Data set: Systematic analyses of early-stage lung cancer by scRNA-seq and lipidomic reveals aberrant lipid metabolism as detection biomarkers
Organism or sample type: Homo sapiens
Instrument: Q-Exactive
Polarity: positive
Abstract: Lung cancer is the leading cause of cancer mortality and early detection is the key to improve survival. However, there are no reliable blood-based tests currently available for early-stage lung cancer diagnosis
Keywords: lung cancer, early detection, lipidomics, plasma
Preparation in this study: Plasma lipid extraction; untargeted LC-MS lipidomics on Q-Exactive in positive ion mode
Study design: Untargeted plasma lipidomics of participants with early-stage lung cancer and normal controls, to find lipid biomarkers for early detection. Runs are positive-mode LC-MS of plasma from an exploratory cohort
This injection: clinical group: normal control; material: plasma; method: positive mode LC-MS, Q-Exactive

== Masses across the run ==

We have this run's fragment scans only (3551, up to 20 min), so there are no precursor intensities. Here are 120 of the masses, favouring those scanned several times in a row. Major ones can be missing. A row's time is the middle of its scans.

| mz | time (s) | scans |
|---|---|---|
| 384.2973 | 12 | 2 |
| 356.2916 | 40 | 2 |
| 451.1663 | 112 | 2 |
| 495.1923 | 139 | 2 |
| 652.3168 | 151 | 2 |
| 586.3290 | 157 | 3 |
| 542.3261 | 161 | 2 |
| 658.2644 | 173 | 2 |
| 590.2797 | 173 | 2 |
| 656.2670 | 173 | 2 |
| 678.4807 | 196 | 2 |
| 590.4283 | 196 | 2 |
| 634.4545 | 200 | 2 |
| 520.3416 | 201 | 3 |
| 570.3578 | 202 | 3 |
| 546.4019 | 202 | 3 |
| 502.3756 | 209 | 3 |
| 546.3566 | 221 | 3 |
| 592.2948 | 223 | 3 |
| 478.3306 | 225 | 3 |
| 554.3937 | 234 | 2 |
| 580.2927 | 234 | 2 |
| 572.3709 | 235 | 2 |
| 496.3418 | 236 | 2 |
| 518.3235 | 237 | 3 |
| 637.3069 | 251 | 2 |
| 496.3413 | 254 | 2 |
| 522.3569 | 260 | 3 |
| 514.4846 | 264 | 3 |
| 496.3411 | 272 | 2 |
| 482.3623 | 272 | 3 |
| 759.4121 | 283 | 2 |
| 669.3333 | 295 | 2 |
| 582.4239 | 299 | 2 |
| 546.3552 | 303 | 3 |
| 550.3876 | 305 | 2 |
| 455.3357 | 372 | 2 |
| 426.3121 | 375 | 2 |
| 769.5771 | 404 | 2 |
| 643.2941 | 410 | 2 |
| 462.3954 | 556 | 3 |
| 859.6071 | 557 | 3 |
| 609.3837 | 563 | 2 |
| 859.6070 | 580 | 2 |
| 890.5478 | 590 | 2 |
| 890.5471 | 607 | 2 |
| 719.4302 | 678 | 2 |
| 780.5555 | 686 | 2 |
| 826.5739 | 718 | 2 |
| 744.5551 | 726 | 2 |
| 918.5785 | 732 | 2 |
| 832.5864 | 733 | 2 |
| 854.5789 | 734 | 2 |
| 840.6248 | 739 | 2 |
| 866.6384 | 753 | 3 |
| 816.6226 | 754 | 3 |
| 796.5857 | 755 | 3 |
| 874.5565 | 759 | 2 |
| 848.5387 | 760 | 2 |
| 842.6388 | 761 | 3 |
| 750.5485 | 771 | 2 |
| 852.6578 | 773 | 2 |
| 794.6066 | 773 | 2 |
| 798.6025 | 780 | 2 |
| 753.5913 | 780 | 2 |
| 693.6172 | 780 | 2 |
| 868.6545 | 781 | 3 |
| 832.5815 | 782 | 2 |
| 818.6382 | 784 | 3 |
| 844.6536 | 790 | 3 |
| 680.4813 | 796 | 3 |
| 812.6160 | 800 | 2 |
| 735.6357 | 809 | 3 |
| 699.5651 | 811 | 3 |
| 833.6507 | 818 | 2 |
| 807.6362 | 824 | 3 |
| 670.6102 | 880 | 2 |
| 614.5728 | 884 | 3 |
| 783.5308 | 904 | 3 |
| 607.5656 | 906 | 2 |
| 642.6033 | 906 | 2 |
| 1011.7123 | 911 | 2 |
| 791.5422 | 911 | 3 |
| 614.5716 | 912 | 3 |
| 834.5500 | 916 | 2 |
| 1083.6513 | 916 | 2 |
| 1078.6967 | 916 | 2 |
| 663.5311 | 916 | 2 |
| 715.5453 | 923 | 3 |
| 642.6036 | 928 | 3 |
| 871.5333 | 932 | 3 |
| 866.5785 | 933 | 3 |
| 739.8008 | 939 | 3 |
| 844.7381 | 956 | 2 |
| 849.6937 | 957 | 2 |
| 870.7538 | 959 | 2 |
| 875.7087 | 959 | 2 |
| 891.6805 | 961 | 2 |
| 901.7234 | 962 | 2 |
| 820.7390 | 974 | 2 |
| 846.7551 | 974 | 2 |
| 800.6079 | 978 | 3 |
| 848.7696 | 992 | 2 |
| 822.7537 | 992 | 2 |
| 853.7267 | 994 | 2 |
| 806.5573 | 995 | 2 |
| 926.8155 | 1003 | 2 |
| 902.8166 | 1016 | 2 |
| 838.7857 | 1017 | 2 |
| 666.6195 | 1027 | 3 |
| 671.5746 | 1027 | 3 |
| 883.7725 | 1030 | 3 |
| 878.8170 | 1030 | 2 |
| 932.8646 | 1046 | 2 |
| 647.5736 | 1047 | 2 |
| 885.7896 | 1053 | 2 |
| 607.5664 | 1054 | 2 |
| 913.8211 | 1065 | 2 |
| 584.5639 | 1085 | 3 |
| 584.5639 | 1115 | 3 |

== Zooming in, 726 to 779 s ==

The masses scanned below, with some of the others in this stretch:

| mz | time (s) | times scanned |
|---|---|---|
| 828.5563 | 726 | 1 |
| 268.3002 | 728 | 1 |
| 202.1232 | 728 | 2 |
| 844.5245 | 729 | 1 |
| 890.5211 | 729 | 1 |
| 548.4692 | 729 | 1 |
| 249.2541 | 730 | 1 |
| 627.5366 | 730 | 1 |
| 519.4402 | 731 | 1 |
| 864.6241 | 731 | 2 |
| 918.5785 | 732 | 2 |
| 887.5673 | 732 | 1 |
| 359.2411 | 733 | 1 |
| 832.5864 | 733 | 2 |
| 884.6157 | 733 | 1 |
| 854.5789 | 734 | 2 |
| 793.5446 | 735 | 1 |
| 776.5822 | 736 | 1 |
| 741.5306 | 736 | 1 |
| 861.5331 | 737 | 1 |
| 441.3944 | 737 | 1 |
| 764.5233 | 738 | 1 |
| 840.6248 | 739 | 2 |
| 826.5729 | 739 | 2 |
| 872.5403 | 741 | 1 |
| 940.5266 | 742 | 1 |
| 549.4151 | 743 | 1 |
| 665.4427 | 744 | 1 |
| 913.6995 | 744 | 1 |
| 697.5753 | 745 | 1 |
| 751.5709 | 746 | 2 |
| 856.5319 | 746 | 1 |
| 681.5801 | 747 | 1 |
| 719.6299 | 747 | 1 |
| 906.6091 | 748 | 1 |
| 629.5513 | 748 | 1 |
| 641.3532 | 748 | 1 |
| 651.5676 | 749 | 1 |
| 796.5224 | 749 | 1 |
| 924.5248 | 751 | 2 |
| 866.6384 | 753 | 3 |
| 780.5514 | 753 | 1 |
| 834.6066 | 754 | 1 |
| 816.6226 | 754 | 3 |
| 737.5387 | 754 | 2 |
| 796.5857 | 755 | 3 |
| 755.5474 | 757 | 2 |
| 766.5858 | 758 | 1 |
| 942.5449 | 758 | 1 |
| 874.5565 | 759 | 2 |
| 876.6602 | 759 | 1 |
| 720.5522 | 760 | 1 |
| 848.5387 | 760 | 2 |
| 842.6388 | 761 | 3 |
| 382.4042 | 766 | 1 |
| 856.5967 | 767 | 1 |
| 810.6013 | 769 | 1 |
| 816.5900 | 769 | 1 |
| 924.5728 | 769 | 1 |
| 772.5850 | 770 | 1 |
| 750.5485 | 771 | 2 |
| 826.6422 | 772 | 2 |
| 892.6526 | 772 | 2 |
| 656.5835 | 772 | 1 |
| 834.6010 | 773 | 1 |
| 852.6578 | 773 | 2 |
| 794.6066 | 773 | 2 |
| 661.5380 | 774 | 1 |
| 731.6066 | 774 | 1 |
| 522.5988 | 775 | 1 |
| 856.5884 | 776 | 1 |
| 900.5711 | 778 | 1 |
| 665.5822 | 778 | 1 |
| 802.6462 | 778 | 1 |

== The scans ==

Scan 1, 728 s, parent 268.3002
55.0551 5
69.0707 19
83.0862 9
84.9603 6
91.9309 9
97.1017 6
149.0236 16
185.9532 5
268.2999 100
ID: The ion is C18H38N+. This scan alone may not settle the call. (p = 0.98)

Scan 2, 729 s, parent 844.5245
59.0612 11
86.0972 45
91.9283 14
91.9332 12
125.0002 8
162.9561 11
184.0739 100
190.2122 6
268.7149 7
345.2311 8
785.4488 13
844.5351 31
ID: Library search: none. Formula: undetermined. By mass alone: 86.0972 C5H12N+, 59.0612 C2H7N2+.

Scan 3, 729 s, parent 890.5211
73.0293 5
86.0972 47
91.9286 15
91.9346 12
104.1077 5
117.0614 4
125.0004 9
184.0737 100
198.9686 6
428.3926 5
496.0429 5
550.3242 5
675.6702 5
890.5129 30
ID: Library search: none. Formula: undetermined. By mass alone: 86.0972 C5H12N+, 73.0293 C3H5O2+.

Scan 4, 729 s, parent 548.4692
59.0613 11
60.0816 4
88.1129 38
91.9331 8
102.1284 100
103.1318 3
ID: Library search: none. Formula: undetermined. By mass alone: 102.1284 C6H16N+, 88.1129 C5H14N+, 59.0613 C2H7N2+.

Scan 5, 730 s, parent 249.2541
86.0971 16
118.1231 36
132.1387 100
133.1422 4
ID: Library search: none. Formula: undetermined. By mass alone: 132.1387 C7H18NO+, 118.1231 C6H16NO+.

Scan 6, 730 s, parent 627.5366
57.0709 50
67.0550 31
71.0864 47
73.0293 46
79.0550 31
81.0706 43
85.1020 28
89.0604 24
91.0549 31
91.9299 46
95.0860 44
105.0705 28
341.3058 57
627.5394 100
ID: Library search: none. Formula candidates: C41H71O4+, score 0.56. The first would be C41H70O4 as [M+H]+. Under C41H71O4+: assigned ions: 341.3058 C21H41O3+, 95.0860 C7H11+, 81.0706 C6H9+, 73.0293 C3H5O2+, 71.0864 C5H11+, 57.0709 C4H9+.

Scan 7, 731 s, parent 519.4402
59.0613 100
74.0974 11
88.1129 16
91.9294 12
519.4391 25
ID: The ion is C31H60NaO4+. Another ion of the same compound would help confirm this. Much of the strong signal is not assigned to this ion.

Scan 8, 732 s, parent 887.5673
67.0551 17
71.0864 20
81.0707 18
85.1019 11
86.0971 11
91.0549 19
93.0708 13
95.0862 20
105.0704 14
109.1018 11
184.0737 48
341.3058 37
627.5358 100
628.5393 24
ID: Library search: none. Formula: undetermined. By mass alone: 95.0862 C7H11+, 91.0549 C7H7+, 81.0707 C6H9+, 71.0864 C5H11+, 67.0551 C5H7+.

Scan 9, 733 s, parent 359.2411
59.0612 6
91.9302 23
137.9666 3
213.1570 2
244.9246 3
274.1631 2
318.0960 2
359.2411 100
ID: The ion is C17H36NaO6+. Another ion of the same compound would help confirm this.

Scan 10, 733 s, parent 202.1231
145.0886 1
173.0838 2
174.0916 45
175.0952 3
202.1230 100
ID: Tentatively 6-ethoxy-2,4-dimethylquinoline, CCOc1ccc2nc(C)cc(C)c2c1 (C13H15NO, [M+H]+). (p = 0.67). Likely class: Quinolines and derivatives.
Possible structures for C13H15NO [M+H]+ (probability): 6-ethoxy-2,4-dimethylquinoline, CCOc1ccc2nc(C)cc(C)c2c1: 0.67 | other: 0.33

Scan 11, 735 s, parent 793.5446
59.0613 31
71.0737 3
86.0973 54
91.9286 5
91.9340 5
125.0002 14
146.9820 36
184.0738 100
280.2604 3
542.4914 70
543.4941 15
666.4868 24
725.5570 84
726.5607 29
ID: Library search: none. Formula: undetermined. By mass alone: 86.0973 C5H12N+, 59.0613 C2H7N2+.

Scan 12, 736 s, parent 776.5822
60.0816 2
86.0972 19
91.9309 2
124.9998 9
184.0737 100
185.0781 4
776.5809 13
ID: Fragment formulas: 184.0737 C5H15NO4P+, 86.0972 C5H12N+. Likely formula C42H82NO9P ([M+H]+, ion C42H83NO9P+). (p = 0.85) Likely class: Glycerophospholipids.

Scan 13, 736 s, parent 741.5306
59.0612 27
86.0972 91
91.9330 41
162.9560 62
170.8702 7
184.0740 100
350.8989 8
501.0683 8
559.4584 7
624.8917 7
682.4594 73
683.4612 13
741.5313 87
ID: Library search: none. Formula: undetermined. Precursor loses C3H9N to 682.4594. By mass alone: 86.0972 C5H12N+, 59.0612 C2H7N2+.

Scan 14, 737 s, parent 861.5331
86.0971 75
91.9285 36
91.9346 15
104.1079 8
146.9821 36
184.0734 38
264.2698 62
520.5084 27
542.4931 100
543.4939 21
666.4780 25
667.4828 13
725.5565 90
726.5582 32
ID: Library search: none. Formula: undetermined. By mass alone: 104.1079 C5H14NO+, 86.0971 C5H12N+.

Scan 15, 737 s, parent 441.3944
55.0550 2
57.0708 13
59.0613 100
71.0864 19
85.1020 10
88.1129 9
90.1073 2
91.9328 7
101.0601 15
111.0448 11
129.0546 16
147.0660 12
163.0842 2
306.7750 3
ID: Fragments: 129.0546 C6H9O3+, 101.0601 C5H9O2+, 71.0864 C5H11+. Likely formula C27H52O4 ([M+H]+, ion C27H53O4+). Much of the strong signal is not assigned to this ion.

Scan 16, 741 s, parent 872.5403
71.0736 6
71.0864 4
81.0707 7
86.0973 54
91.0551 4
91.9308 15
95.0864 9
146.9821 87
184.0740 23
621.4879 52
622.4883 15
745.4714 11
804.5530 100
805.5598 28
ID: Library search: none. Formula: undetermined. By mass alone: 95.0864 C7H11+, 86.0973 C5H12N+, 81.0707 C6H9+.

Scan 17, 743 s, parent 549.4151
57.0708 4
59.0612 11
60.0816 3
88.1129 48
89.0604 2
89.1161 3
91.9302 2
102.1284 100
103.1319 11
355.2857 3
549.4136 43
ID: The ion is C31H58NaO6+. This scan alone may not settle the call. Much of the strong signal is not assigned to this ion.

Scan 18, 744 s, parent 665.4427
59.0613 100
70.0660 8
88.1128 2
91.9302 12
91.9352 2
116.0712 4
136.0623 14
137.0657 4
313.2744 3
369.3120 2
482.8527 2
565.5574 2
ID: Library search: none. Formula: undetermined. By mass alone: 70.0660 C4H8N+, 59.0613 C2H7N2+.

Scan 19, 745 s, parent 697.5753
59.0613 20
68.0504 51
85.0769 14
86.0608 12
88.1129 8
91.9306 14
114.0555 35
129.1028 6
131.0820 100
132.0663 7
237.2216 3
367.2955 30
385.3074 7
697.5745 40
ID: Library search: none. Formula candidates: C40H77N2O7+, score 0.24. By mass alone: 131.0820 C5H11N2O2+, 114.0555 C5H8NO2+, 85.0769 C4H9N2+, 68.0504 C4H6N+, 59.0613 C2H7N2+.

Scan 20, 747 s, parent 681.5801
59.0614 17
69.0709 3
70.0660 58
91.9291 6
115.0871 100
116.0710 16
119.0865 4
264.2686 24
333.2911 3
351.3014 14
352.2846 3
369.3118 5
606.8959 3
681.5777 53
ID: Assigned product ions: 351.3014 C21H39N2O2+, 264.2686 C18H34N+, 116.0710 C5H10NO2+, 115.0871 C5H11N2O+, 70.0660 C4H8N+, 59.0614 C2H7N2+. Likely formula C40H76N2O6 ([M+H]+, ion C40H77N2O6+). (p = 0.71)

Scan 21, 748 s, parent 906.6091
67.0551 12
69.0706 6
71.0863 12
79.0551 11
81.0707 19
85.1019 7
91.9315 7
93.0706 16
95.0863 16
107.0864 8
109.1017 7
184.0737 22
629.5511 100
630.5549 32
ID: Assigned product ions: 629.5511 C41H73O4+, 184.0737 C5H15NO4P+. Best ion formula, uncertain: C47H89NO13P+. (p = 0.58)

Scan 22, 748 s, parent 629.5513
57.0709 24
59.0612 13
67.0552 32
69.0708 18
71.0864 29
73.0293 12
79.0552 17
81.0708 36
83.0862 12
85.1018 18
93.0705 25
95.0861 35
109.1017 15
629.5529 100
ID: Assigned ions: 95.0861 C7H11+, 81.0708 C6H9+, 71.0864 C5H11+, 67.0552 C5H7+. Best ion formula, uncertain: C41H73O4+. (p = 0.74)

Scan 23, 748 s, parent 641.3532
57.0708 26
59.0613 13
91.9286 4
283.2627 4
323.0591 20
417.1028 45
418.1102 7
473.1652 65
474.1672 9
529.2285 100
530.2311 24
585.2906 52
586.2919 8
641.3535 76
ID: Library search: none. Formula: undetermined. Precursor loses C4H8 to 585.2906. By mass alone: 59.0613 C2H7N2+, 57.0708 C4H9+.

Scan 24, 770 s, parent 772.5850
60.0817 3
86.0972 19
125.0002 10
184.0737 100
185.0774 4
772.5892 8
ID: Assigned ions: 184.0737 C5H15NO4P+, 125.0002 C2H6O4P+, 86.0972 C5H12N+. The ion is C43H83NO8P+. (p = 0.99) Likely class: Glycerophospholipids.

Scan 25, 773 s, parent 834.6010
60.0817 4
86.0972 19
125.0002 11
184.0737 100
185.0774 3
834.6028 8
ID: Assigned product ions: 184.0737 C5H15NO4P+, 125.0002 C2H6O4P+, 86.0972 C5H12N+. phosphatidylcholine; PC 40:6; C48H84NO8P; [M+H]+.

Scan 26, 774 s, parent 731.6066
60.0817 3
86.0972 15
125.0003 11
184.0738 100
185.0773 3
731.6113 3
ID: Assigned ions: 184.0738 C5H15NO4P+, 125.0003 C2H6O4P+, 86.0972 C5H12N+. Level 3: SM 36:1;O2 | C41H83N2O6P | [M+H]+. Sum composition; the individual chains are not resolved.

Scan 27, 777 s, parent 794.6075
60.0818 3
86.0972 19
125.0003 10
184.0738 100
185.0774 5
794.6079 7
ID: Fragments: 184.0738 C5H15NO4P+, 86.0972 C5H12N+. ether phosphatidylcholine; PC O-38:5; C46H84NO7P; [M+H]+. Sum composition; the individual chains are not resolved.

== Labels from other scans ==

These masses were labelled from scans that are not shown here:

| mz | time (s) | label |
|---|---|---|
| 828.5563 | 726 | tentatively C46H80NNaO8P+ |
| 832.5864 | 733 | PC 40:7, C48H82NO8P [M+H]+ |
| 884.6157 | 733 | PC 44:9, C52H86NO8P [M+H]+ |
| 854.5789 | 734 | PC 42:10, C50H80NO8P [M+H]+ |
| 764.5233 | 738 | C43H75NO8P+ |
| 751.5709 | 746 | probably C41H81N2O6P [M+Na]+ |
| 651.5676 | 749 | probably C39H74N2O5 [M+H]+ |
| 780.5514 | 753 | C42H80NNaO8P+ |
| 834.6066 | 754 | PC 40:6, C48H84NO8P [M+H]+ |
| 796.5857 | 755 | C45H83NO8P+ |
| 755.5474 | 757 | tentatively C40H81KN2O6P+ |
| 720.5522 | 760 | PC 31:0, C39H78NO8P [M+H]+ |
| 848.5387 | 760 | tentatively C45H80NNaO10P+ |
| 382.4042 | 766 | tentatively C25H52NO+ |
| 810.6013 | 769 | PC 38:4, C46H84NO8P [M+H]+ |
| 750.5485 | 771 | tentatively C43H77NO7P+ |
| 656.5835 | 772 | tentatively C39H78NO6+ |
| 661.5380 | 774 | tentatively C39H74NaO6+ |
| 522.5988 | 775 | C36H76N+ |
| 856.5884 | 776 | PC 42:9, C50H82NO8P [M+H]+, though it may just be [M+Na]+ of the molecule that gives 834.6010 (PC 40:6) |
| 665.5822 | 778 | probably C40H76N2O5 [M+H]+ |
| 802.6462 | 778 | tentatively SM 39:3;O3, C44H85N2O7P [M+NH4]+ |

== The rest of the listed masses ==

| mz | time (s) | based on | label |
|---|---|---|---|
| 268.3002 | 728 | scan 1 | probably C18H38N+ |
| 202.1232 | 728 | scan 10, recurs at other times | tentatively 6-ethoxy-2,4-dimethylquinoline, C13H15NO [M+H]+ (perhaps background, or a peak's tail) |
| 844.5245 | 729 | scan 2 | not assigned |
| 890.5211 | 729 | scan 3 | not assigned |
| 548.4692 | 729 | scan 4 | not assigned |
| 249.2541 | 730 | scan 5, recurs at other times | not assigned (perhaps background, or a peak's tail) |
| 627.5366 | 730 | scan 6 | not assigned |
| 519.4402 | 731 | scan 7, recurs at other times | probably C31H60NaO4+ (the spectrum may be mixed) (perhaps background, or a peak's tail) |
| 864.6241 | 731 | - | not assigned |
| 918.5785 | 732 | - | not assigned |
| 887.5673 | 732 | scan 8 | not assigned |
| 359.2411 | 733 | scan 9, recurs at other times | probably C17H36NaO6+ (perhaps background, or a peak's tail) |
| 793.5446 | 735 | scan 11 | not assigned |
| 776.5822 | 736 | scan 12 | probably C42H82NO9P [M+H]+ |
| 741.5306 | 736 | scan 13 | not assigned |
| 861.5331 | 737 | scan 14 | not assigned |
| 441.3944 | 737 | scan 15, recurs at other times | probably C27H52O4 [M+H]+ (the spectrum may be mixed) (perhaps background, or a peak's tail) |
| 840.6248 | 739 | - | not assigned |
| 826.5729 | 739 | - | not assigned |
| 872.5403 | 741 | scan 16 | not assigned |
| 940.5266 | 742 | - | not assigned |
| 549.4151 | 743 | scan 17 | probably C31H58NaO6+ (the spectrum may be mixed) |
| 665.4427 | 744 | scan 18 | not assigned |
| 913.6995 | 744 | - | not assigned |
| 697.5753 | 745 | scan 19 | not assigned |
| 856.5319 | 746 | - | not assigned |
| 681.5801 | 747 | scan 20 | probably C40H76N2O6 [M+H]+ |
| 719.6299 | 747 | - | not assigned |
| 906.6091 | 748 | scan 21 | tentatively C47H89NO13P+ |
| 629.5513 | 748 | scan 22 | tentatively C41H73O4+ |
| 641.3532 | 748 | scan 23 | not assigned |
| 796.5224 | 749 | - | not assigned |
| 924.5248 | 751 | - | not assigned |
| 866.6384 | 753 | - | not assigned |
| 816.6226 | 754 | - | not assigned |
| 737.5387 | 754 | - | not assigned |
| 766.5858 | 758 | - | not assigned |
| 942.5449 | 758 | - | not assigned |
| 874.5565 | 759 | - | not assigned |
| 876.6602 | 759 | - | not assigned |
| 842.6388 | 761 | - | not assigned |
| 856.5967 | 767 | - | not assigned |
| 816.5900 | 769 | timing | probably [M+Na]+ of the molecule that gives 794.6066 (PC O-38:5) |
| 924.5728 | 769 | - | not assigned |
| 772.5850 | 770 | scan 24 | C43H83NO8P+ |
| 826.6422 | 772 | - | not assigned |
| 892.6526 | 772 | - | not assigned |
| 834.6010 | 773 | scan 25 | PC 40:6, C48H84NO8P [M+H]+ |
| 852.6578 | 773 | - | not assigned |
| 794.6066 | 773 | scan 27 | PC O-38:5, C46H84NO7P [M+H]+ |
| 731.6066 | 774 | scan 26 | SM 36:1;O2, C41H83N2O6P [M+H]+ |
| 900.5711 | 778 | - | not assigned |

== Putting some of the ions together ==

- At 773 s, 2 masses probably come from one molecule, PC O-38:5 (C46H84NO7P): 794.6066 [M+H]+ and 816.5900 [M+Na]+.